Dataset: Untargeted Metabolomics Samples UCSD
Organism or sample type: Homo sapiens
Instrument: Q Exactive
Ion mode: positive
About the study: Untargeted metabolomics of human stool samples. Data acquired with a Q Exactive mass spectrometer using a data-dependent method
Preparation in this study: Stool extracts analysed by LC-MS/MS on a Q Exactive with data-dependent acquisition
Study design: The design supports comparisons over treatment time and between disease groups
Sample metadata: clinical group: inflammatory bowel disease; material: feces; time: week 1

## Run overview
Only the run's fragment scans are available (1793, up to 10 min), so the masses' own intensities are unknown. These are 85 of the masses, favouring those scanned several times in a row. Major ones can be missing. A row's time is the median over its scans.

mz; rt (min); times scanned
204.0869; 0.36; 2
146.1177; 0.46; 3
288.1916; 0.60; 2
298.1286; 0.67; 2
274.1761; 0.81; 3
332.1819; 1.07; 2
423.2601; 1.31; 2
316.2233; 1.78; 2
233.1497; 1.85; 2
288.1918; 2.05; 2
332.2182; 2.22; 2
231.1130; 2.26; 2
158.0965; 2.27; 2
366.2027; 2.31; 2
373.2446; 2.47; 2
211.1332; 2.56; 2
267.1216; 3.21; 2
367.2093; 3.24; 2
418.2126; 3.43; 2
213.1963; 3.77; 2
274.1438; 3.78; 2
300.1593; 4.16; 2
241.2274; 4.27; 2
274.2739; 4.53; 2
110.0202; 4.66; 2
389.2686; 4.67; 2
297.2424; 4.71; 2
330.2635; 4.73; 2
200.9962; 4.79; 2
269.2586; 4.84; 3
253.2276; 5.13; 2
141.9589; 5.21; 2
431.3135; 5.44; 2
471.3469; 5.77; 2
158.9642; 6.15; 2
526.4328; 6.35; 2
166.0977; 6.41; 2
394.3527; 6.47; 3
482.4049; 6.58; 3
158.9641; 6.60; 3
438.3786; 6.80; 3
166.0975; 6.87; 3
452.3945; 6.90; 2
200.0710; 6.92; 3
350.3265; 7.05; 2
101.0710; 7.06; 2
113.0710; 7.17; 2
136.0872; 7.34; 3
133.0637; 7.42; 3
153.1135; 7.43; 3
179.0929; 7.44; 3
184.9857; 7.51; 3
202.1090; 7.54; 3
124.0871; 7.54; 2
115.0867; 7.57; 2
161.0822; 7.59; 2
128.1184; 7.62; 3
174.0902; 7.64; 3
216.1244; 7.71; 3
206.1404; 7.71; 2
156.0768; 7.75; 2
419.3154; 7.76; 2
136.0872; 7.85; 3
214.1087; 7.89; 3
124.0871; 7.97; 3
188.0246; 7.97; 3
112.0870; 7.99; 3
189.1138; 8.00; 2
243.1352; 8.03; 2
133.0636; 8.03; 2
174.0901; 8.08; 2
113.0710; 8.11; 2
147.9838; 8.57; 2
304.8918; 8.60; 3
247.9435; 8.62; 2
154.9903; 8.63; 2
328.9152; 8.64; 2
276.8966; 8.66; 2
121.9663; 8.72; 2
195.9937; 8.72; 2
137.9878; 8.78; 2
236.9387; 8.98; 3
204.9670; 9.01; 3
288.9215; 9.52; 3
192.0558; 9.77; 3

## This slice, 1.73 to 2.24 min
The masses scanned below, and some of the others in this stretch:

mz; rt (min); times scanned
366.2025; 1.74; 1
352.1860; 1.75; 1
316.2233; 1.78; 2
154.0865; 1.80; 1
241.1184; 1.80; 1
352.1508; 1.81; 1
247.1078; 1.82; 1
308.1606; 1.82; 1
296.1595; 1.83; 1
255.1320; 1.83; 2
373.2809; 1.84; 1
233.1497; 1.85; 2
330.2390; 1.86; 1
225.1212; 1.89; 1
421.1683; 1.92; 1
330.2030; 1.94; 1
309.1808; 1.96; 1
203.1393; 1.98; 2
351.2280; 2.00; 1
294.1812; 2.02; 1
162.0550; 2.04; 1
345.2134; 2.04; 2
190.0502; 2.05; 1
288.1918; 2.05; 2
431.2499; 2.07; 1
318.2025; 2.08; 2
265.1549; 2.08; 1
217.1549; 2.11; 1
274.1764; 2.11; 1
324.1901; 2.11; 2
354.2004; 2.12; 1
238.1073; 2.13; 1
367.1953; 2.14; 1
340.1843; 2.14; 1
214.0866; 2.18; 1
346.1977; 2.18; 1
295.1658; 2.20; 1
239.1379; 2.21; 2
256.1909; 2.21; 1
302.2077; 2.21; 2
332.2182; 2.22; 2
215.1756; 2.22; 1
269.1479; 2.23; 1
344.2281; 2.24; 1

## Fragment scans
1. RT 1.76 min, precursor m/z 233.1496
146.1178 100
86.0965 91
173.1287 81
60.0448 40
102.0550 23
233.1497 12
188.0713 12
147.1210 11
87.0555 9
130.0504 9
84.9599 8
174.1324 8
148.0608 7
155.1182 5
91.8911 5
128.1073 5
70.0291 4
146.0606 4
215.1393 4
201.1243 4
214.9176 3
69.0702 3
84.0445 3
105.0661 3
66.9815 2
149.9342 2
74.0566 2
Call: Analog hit: Ser-Ile | CCC(C)C(NC(=O)C(N)CO)C(=O)O | [M+H]+ | delta +14.0157 | +CH2. So [M+H]+ of C10H20N2O4. Most simply one more CH2 (methylated form or homolog), position undetermined. The formula is firmer than the structure.
Fragment ions:
233.1497: C10H21N2O4+ precursor
215.1393: C10H19N2O3+ (H2O lost)
201.1243: C9H17N2O3+ (CH4O lost)
173.1287: C8H17N2O2+ (C2H4O2 lost)
155.1182: C8H15N2O+ (C2H6O3 lost)
146.1178: C7H16NO2+ (C3H5NO2 lost)
130.0504: C5H8NO3+ (C5H13NO lost)
128.1073: C7H14NO+ (C3H7NO3 lost)
105.0661: C3H9N2O2+ (C7H12O2 lost)
102.0550: C4H8NO2+ (C6H13NO2 lost)
87.0555: C3H7N2O+ (C7H14O3 lost)
86.0965: C5H12N+ (C5H9NO4 lost)
84.0445: C4H6NO+ (C6H15NO3 lost)
69.0702: C5H9+ (C5H12N2O4 lost)
60.0448: C2H6NO+ (C8H15NO3 lost)

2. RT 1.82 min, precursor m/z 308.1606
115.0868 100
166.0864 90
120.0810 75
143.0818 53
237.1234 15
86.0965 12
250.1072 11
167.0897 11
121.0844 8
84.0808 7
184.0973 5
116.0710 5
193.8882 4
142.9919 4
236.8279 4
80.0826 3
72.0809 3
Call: Likely formula C15H21N3O4 ([M+H]+, ion C15H22N3O4+). Estimated probability 0.98.
Fragment ions:
250.1072: C13H16NO4+ (C2H6N2 lost)
237.1234: C12H17N2O3+ (C3H5NO lost)
184.0973: C9H14NO3+ (C6H8N2O lost)
166.0864: C9H12NO2+ (C6H10N2O2 lost)
143.0818: C6H11N2O2+ (C9H11NO2 lost)
120.0810: C8H10N+ (C7H12N2O4 lost)
116.0710: C5H10NO2+ (C10H12N2O2 lost)
115.0868: C5H11N2O+ (C10H11NO3 lost)
86.0965: C5H12N+
84.0808: C5H10N+

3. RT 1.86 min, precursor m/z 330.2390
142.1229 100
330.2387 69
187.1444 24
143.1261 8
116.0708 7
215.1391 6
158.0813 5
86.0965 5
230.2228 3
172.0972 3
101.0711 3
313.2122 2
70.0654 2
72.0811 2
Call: The ion is C16H32N3O4+. Estimated probability 0.95.
Fragment ions:
330.2387: C16H32N3O4+ precursor
215.1391: C10H19N2O3+ (C6H13NO lost)
187.1444: C9H19N2O2+ (C7H13NO2 lost)
158.0813: C7H12NO3+ (C9H20N2O lost)
142.1229: C8H16NO+ (C8H16N2O3 lost)
116.0708: C5H10NO2+
86.0965: C5H12N+

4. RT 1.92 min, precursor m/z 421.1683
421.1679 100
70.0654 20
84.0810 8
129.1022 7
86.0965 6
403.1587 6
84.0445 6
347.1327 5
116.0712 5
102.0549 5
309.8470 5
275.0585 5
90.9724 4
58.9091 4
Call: Neutral losses: H2O to 403.1587. Fragments with one fitting formula: 129.1022 C6H13N2O+, 116.0712 C5H10NO2+, 102.0549 C4H8NO2+, 86.0965 C5H12N+, 84.0810 C5H10N+, 84.0445 C4H6NO+, 70.0654 C4H8N+. Often a marker: 86.0965 (leucine or isoleucine immonium), 84.0810 (lysine or pipecolate immonium), 84.0445 (glutamate or glutamine fragment); isomers are possible. Candidate ion formulas, none certain: C14H25N6O9+, score 0.37. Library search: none.

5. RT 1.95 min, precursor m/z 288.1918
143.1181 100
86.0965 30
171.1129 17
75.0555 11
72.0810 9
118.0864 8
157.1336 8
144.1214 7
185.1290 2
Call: Likely formula C13H25N3O4 ([M+H]+, ion C13H26N3O4+). Estimated probability 0.98.
Fragment ions:
171.1129: C8H15N2O2+ (C5H11NO2 lost)
157.1336: C8H17N2O+ (C5H9NO3 lost)
143.1181: C7H15N2O+ (C6H11NO3 lost)
118.0864: C5H12NO2+ (C8H14N2O2 lost)
86.0965: C5H12N+
75.0555: C2H7N2O+
72.0810: C4H10N+
Ranked candidates for C13H25N3O4 [M+H]+:
23% Gly-Ile-Val, CCC(C)C(NC(=O)CN)C(=O)NC(C(=O)O)C(C)C
7% Gly-Leu-Val, CC(C)CC(NC(=O)CN)C(=O)NC(C(=O)O)C(C)C
70% not listed

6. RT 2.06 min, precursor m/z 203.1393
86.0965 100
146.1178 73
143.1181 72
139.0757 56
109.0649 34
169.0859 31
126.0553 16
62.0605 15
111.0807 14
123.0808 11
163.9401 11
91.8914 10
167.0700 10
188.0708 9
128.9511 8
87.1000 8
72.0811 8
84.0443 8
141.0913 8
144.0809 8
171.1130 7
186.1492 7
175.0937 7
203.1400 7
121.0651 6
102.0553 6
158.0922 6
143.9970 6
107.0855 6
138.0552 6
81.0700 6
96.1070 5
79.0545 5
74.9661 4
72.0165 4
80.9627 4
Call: The ion is C9H19N2O3+. May be an in-source fragment. Estimated probability 0.93.
Fragment ions:
203.1400: C9H19N2O3+ precursor
171.1130: C8H15N2O2+ (CH4O lost)
146.1178: C7H16NO2+ (C2H3NO lost)
143.1181: C7H15N2O+ (C2H4O2 lost)
141.0913: C8H13O2+ (CH6N2O lost)
139.0757: C8H11O2+
126.0553: C6H8NO2+
123.0808: C8H11O+
121.0651: C8H9O+
111.0807: C7H11O+ (C2H8N2O2 lost)
109.0649: C7H9O+
107.0855: C8H11+
102.0553: C4H8NO2+ (C5H11NO lost)
86.0965: C5H12N+ (C4H7NO3 lost)
84.0443: C4H6NO+ (C5H13NO2 lost)
81.0700: C6H9+ (C3H10N2O3 lost)
79.0545: C6H7+
72.0811: C4H10N+ (C5H9NO3 lost)
62.0605: C2H8NO+ (C7H11NO2 lost)

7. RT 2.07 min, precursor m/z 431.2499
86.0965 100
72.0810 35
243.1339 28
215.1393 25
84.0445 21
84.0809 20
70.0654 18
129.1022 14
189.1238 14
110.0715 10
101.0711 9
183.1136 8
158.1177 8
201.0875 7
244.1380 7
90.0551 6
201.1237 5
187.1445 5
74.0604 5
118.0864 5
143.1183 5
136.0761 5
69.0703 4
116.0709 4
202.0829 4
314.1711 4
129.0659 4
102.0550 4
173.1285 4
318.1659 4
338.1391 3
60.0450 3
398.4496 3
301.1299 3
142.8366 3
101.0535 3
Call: Likely formula C19H34N4O7 ([M+H]+, ion C19H35N4O7+). Estimated probability 0.92.
Fragment ions:
314.1711: C14H24N3O5+ (C5H11NO2 lost)
243.1339: C11H19N2O4+ (C8H16N2O3 lost)
215.1393: C10H19N2O3+
202.0829: C7H12N3O4+
201.1237: C9H17N2O3+
201.0875: C8H13N2O4+
189.1238: C8H17N2O3+
187.1445: C9H19N2O2+
183.1136: C9H15N2O2+
158.1177: C8H16NO2+
143.1183: C7H15N2O+
136.0761: C8H10NO+
129.1022: C6H13N2O+
129.0659: C5H9N2O2+
118.0864: C5H12NO2+
116.0709: C5H10NO2+
110.0715: C5H8N3+
101.0711: C4H9N2O+
90.0551: C3H8NO2+
86.0965: C5H12N+
84.0809: C5H10N+
84.0445: C4H6NO+
74.0604: C3H8NO+
72.0810: C4H10N+
70.0654: C4H8N+
69.0703: C5H9+
Ranked candidates for C19H34N4O7 [M+H]+:
11% CC(C)CC(N)C(=O)NC(CCC(=O)O)C(=O)NC(C)C(=O)NC(C(=O)O)C(C)C (in silico)
89% not listed

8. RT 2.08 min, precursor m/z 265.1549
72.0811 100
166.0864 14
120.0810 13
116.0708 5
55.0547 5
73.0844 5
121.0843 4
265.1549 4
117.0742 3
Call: Neutral formula C14H20N2O3 ([M+H]+); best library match Valylphenylalanine, SMILES CC(C)C(N)C(=O)NC(Cc1ccccc1)C(=O)O.
Fragment ions:
265.1549: C14H21N2O3+ precursor
166.0864: C9H12NO2+ (C5H9NO lost)
120.0810: C8H10N+ phenylalanine immonium
116.0708: C5H10NO2+ (C9H11NO lost)
72.0811: C4H10N+ valine immonium
55.0547: C4H7+

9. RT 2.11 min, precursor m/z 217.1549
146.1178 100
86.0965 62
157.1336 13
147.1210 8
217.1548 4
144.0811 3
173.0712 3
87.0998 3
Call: Likely formula C10H20N2O3 ([M+H]+, ion C10H21N2O3+). Estimated probability 0.98. Class: Carboxylic acids and derivatives.
Fragment ions:
217.1548: C10H21N2O3+ precursor
157.1336: C8H17N2O+ (C2H4O2 lost)
146.1178: C7H16NO2+ (C3H5NO lost)
86.0965: C5H12N+ (C5H9NO3 lost)

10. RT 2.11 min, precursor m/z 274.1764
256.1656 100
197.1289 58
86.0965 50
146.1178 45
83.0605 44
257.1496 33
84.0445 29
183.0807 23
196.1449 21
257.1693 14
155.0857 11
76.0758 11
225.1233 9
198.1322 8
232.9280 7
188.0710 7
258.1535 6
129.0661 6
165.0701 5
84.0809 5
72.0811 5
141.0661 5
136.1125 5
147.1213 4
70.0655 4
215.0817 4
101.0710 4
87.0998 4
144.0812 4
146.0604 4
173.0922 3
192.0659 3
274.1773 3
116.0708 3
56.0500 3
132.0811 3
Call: Likely formula C12H23N3O4 ([M+H]+, ion C12H24N3O4+). Estimated probability 0.96.
Fragment ions:
274.1773: C12H24N3O4+ precursor
257.1496: C12H21N2O4+ (NH3 lost)
256.1656: C12H22N3O3+ (H2O lost)
225.1233: C11H17N2O3+
197.1289: C10H17N2O2+ (C2H7NO2 lost)
196.1449: C10H18N3O+ (C2H6O3 lost)
146.1178: C7H16NO2+ (C5H8N2O2 lost)
141.0661: C6H9N2O2+ (C6H15NO2 lost)
136.1125: C9H14N+ (C3H10N2O4 lost)
129.0661: C5H9N2O2+ (C7H15NO2 lost)
86.0965: C5H12N+ (C7H12N2O4 lost)
84.0809: C5H10N+ (C7H14N2O4 lost)
84.0445: C4H6NO+ (C8H18N2O3 lost)
83.0605: C4H7N2+ (C8H17NO4 lost)
76.0758: C3H10NO+ (C9H14N2O3 lost)
72.0811: C4H10N+
70.0655: C4H8N+
Ranked candidates for C12H23N3O4 [M+H]+:
18% COC(=O)C(CC(C)C)NC(=O)C(N)CCC(N)=O (in silico)
82% not listed

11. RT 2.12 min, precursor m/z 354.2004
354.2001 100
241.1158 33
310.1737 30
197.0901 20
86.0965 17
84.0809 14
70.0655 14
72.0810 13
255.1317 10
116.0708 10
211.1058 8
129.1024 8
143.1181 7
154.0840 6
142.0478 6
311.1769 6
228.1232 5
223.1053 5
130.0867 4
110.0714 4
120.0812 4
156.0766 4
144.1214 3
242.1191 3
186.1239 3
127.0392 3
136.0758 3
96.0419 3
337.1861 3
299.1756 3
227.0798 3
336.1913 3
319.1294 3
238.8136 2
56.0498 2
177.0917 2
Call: Likely formula C15H29N3O5 ([M+Na]+, ion C15H29N3NaO5+). Estimated probability 0.91.
Fragment ions:
354.2001: C15H29N3NaO5+ precursor
310.1737: C13H25N3NaO4+ (C2H4O lost)
255.1317: C10H20N2NaO4+ (C5H9NO lost)
241.1158: C9H18N2NaO4+ (C6H11NO lost)
228.1232: C11H18NO4+ (C4H11N2NaO lost)
223.1053: C9H16N2NaO3+ (C6H13NO2 lost)
211.1058: C8H16N2NaO3+ (C7H13NO2 lost)
197.0901: C7H14N2NaO3+ (C8H15NO2 lost)
186.1239: C8H16N3O2+ (C7H13NaO3 lost)
177.0917: C11H13O2+
156.0766: C6H10N3O2+ (C9H19NaO3 lost)
154.0840: C6H13NNaO2+
143.1181: C7H15N2O+
142.0478: C4H9NNaO3+
136.0758: C8H10NO+
130.0867: C6H12NO2+
129.1024: C6H13N2O+
127.0392: C6H7O3+
120.0812: C8H10N+
116.0708: C5H10NO2+
110.0714: C5H8N3+
96.0419: C3H7NNaO+
86.0965: C5H12N+
84.0809: C5H10N+
72.0810: C4H10N+
70.0655: C4H8N+
56.0498: C3H6N+

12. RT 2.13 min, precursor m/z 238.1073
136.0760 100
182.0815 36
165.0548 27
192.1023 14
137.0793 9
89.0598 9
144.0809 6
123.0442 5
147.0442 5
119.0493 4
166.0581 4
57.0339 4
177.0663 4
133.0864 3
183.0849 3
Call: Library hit: CCC(=O)NC(Cc1ccc(O)cc1)C(=O)O; C12H15NO4; [M+H]+.
Fragment ions:
192.1023: C11H14NO2+ (CH2O2 lost)
182.0815: C9H12NO3+ (C3H4O lost)
165.0548: C9H9O3+ (C3H7NO lost)
147.0442: C9H7O2+ (C3H9NO2 lost)
136.0760: C8H10NO+ tyrosine immonium
133.0864: C6H13O3+ (C6H3NO lost)
123.0442: C7H7O2+ (C5H9NO2 lost)
119.0493: C8H7O+ (C4H9NO3 lost)
89.0598: C4H9O2+ (C8H7NO2 lost)
57.0339: C3H5O+ (C9H11NO3 lost)

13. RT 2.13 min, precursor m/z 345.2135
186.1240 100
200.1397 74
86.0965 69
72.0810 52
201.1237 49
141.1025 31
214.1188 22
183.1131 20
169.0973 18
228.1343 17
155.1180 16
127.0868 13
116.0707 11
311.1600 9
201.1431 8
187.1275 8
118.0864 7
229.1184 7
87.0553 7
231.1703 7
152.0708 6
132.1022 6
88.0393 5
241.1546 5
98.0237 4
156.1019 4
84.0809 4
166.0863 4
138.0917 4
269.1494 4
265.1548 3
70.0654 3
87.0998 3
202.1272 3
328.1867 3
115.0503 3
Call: Likely formula C15H28N4O5 ([M+H]+, ion C15H29N4O5+). Estimated probability 1.00.
Fragment ions:
241.1546: C12H21N2O3+ (C3H8N2O2 lost)
231.1703: C11H23N2O3+ (C4H6N2O2 lost)
229.1184: C10H17N2O4+ (C5H12N2O lost)
228.1343: C10H18N3O3+ (C5H11NO2 lost)
214.1188: C9H16N3O3+ (C6H13NO2 lost)
201.1237: C9H17N2O3+ (C6H12N2O2 lost)
200.1397: C9H18N3O2+ (C6H11NO3 lost)
186.1240: C8H16N3O2+ (C7H13NO3 lost)
183.1131: C9H15N2O2+ (C6H14N2O3 lost)
169.0973: C8H13N2O2+ (C7H16N2O3 lost)
155.1180: C8H15N2O+ (C7H14N2O4 lost)
152.0708: C8H10NO2+ (C7H19N3O3 lost)
141.1025: C7H13N2O+
132.1022: C6H14NO2+
127.0868: C6H11N2O+
118.0864: C5H12NO2+
116.0707: C5H10NO2+
98.0237: C4H4NO2+
88.0393: C3H6NO2+
87.0553: C3H7N2O+
86.0965: C5H12N+
72.0810: C4H10N+

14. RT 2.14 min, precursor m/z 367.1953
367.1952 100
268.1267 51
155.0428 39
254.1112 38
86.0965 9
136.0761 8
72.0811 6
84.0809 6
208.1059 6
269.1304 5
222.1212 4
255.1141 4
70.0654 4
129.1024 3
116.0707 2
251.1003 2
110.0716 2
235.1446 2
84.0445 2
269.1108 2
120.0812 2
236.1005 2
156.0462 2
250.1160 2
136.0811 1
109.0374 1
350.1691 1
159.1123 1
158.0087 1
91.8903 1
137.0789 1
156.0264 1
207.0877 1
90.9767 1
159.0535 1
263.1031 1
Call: Likely formula C15H28N4O5 ([M+Na]+, ion C15H28N4NaO5+). Estimated probability 0.96.
Fragment ions:
367.1952: C15H28N4NaO5+ precursor
268.1267: C10H19N3NaO4+ (C5H9NO lost)
254.1112: C9H17N3NaO4+ (C6H11NO lost)
251.1003: C10H16N2NaO4+ (C5H12N2O lost)
235.1446: C13H19N2O2+
222.1212: C9H17N3NaO2+ (C6H11NO3 lost)
208.1059: C8H15N3NaO2+ (C7H13NO3 lost)
155.0428: C4H8N2NaO3+
136.0761: C8H10NO+
129.1024: C6H13N2O+
116.0707: C5H10NO2+
110.0716: C5H8N3+
86.0965: C5H12N+
84.0809: C5H10N+
72.0811: C4H10N+
70.0654: C4H8N+

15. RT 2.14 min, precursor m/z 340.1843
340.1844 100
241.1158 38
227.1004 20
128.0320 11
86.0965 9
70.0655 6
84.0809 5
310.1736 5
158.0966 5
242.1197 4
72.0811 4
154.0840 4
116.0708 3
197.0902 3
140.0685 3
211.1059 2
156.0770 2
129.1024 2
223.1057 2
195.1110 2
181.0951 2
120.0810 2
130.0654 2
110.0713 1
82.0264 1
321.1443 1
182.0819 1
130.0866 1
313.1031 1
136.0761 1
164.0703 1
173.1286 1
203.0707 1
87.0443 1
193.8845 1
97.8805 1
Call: Likely formula C14H27N3O5 ([M+Na]+, ion C14H27N3NaO5+). Estimated probability 0.98.
Fragment ions:
340.1844: C14H27N3NaO5+ precursor
310.1736: C13H25N3NaO4+ (CH2O lost)
241.1158: C9H18N2NaO4+ (C5H9NO lost)
227.1004: C8H16N2NaO4+ (C6H11NO lost)
223.1057: C9H16N2NaO3+ (C5H11NO2 lost)
211.1059: C8H16N2NaO3+ (C6H11NO2 lost)
197.0902: C7H14N2NaO3+ (C7H13NO2 lost)
195.1110: C8H16N2NaO2+ (C6H11NO3 lost)
181.0951: C7H14N2NaO2+ (C7H13NO3 lost)
158.0966: C11H12N+
156.0770: C6H10N3O2+ (C8H17NaO3 lost)
154.0840: C6H13NNaO2+ (C8H14N2O3 lost)
140.0685: C5H11NNaO2+
130.0654: C9H8N+
129.1024: C6H13N2O+
128.0320: C3H7NNaO3+
120.0810: C8H10N+
116.0708: C5H10NO2+
86.0965: C5H12N+
84.0809: C5H10N+
72.0811: C4H10N+
70.0655: C4H8N+

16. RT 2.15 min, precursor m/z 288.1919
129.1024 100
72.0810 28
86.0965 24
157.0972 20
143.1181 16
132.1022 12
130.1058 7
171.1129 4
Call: Likely formula C13H25N3O4 ([M+H]+, ion C13H26N3O4+). Estimated probability 1.00.
Fragment ions:
157.0972: C7H13N2O2+ (C6H13NO2 lost)
143.1181: C7H15N2O+ (C6H11NO3 lost)
132.1022: C6H14NO2+ (C7H12N2O2 lost)
129.1024: C6H13N2O+ (C7H13NO3 lost)
86.0965: C5H12N+
72.0810: C4H10N+
Ranked candidates for C13H25N3O4 [M+H]+:
32% Gly-Val-Leu, CC(C)CC(NC(=O)C(NC(=O)CN)C(C)C)C(=O)O
7% Gly-Val-Ile, CCC(C)C(NC(=O)C(NC(=O)CN)C(C)C)C(=O)O
61% not listed

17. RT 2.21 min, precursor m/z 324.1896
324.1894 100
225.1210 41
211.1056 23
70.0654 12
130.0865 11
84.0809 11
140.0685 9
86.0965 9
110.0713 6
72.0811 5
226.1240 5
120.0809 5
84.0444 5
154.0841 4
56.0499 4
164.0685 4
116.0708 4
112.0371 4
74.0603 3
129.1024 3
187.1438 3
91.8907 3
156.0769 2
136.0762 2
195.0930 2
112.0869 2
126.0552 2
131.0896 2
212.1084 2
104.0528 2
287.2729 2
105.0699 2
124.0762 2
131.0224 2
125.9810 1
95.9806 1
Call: Likely formula C14H27N3O4 ([M+Na]+, ion C14H27N3NaO4+). Estimated probability 0.93.
Fragment ions:
324.1894: C14H27N3NaO4+ precursor
225.1210: C9H18N2NaO3+ (C5H9NO lost)
211.1056: C8H16N2NaO3+ (C6H11NO lost)
187.1438: C9H19N2O2+ (C5H8NNaO2 lost)
164.0685: C7H11NNaO2+ (C7H16N2O2 lost)
156.0769: C6H10N3O2+ (C8H17NaO2 lost)
154.0841: C6H13NNaO2+ (C8H14N2O2 lost)
140.0685: C5H11NNaO2+ (C9H16N2O2 lost)
136.0762: C8H10NO+
130.0865: C6H12NO2+ (C8H15N2NaO2 lost)
129.1024: C6H13N2O+ (C8H14NNaO3 lost)
126.0552: C6H8NO2+ (C8H19N2NaO2 lost)
120.0809: C8H10N+
116.0708: C5H10NO2+
112.0869: C5H10N3+
112.0371: C3H7NNaO2+
110.0713: C5H8N3+
86.0965: C5H12N+
84.0809: C5H10N+
84.0444: C4H6NO+
74.0603: C3H8NO+
72.0811: C4H10N+
70.0654: C4H8N+
56.0499: C3H6N+
Ranked candidates for C14H27N3O4 [M+Na]+:
8% Leu-Ala-Val, CC(C)CC(N)C(=O)NC(C)C(=O)NC(C(=O)O)C(C)C
7% Ile-Ala-Val, CCC(C)C(N)C(=O)NC(C)C(=O)NC(C(=O)O)C(C)C
6% Ala-Leu-Val, CC(C)CC(NC(=O)C(C)N)C(=O)NC(C(=O)O)C(C)C
5% Ala-Ile-Val, CCC(C)C(NC(=O)C(C)N)C(=O)NC(C(=O)O)C(C)C
74% not listed

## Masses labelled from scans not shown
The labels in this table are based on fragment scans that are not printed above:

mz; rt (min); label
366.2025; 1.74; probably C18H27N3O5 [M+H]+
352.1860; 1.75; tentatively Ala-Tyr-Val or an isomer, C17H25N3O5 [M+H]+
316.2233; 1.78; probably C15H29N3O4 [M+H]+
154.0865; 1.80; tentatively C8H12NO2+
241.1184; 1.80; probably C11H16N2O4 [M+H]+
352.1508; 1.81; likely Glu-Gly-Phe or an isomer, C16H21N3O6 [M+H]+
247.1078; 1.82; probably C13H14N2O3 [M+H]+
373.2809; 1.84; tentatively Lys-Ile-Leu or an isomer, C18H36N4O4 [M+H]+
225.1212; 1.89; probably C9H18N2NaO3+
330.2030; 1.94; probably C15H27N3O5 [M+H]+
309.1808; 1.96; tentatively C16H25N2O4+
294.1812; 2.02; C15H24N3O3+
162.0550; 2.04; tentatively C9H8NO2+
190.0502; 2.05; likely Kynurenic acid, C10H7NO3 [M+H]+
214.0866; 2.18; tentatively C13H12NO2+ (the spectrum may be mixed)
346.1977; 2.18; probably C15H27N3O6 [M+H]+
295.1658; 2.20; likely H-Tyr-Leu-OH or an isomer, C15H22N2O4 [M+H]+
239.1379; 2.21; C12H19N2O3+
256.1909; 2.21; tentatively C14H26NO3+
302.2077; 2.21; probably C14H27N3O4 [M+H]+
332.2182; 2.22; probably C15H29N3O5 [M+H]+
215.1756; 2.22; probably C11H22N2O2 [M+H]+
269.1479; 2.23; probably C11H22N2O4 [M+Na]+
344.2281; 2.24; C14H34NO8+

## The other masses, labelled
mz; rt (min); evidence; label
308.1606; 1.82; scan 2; probably C15H21N3O4 [M+H]+
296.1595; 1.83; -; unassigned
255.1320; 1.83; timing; probably [M+Na]+ of the molecule that gives 233.1497 (C10H20N2O4)
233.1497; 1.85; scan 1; probably C10H20N2O4 [M+H]+
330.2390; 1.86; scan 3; C16H32N3O4+
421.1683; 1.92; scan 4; unassigned
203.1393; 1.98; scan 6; C9H19N2O3+
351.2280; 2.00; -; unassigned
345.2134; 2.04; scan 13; probably C15H28N4O5 [M+H]+
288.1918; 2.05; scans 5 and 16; probably C13H25N3O4 [M+H]+
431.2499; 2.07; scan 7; probably C19H34N4O7 [M+H]+
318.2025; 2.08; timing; probably [M+H]+ of the molecule that gives 340.1843 (C14H27N3O5)
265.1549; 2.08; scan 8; putatively Valylphenylalanine, C14H20N2O3 [M+H]+
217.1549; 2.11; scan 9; probably C10H20N2O3 [M+H]+
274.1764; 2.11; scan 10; probably C12H23N3O4 [M+H]+
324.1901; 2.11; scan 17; probably C14H27N3O4 [M+Na]+
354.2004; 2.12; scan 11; probably C15H29N3O5 [M+Na]+
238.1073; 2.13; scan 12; putatively CCC(=O)NC(Cc1ccc(O)cc1)C(=O)O, C12H15NO4 [M+H]+
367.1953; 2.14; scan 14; probably C15H28N4O5 [M+Na]+
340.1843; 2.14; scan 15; probably C14H27N3O5 [M+Na]+

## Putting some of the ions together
- At 1.85 min, 2 masses probably come from one molecule, C10H20N2O4: 233.1497 [M+H]+ and 255.1320 [M+Na]+.
- At 2.14 min, 2 masses probably come from one molecule, C14H27N3O5: 340.1843 [M+Na]+ and 318.2025 [M+H]+.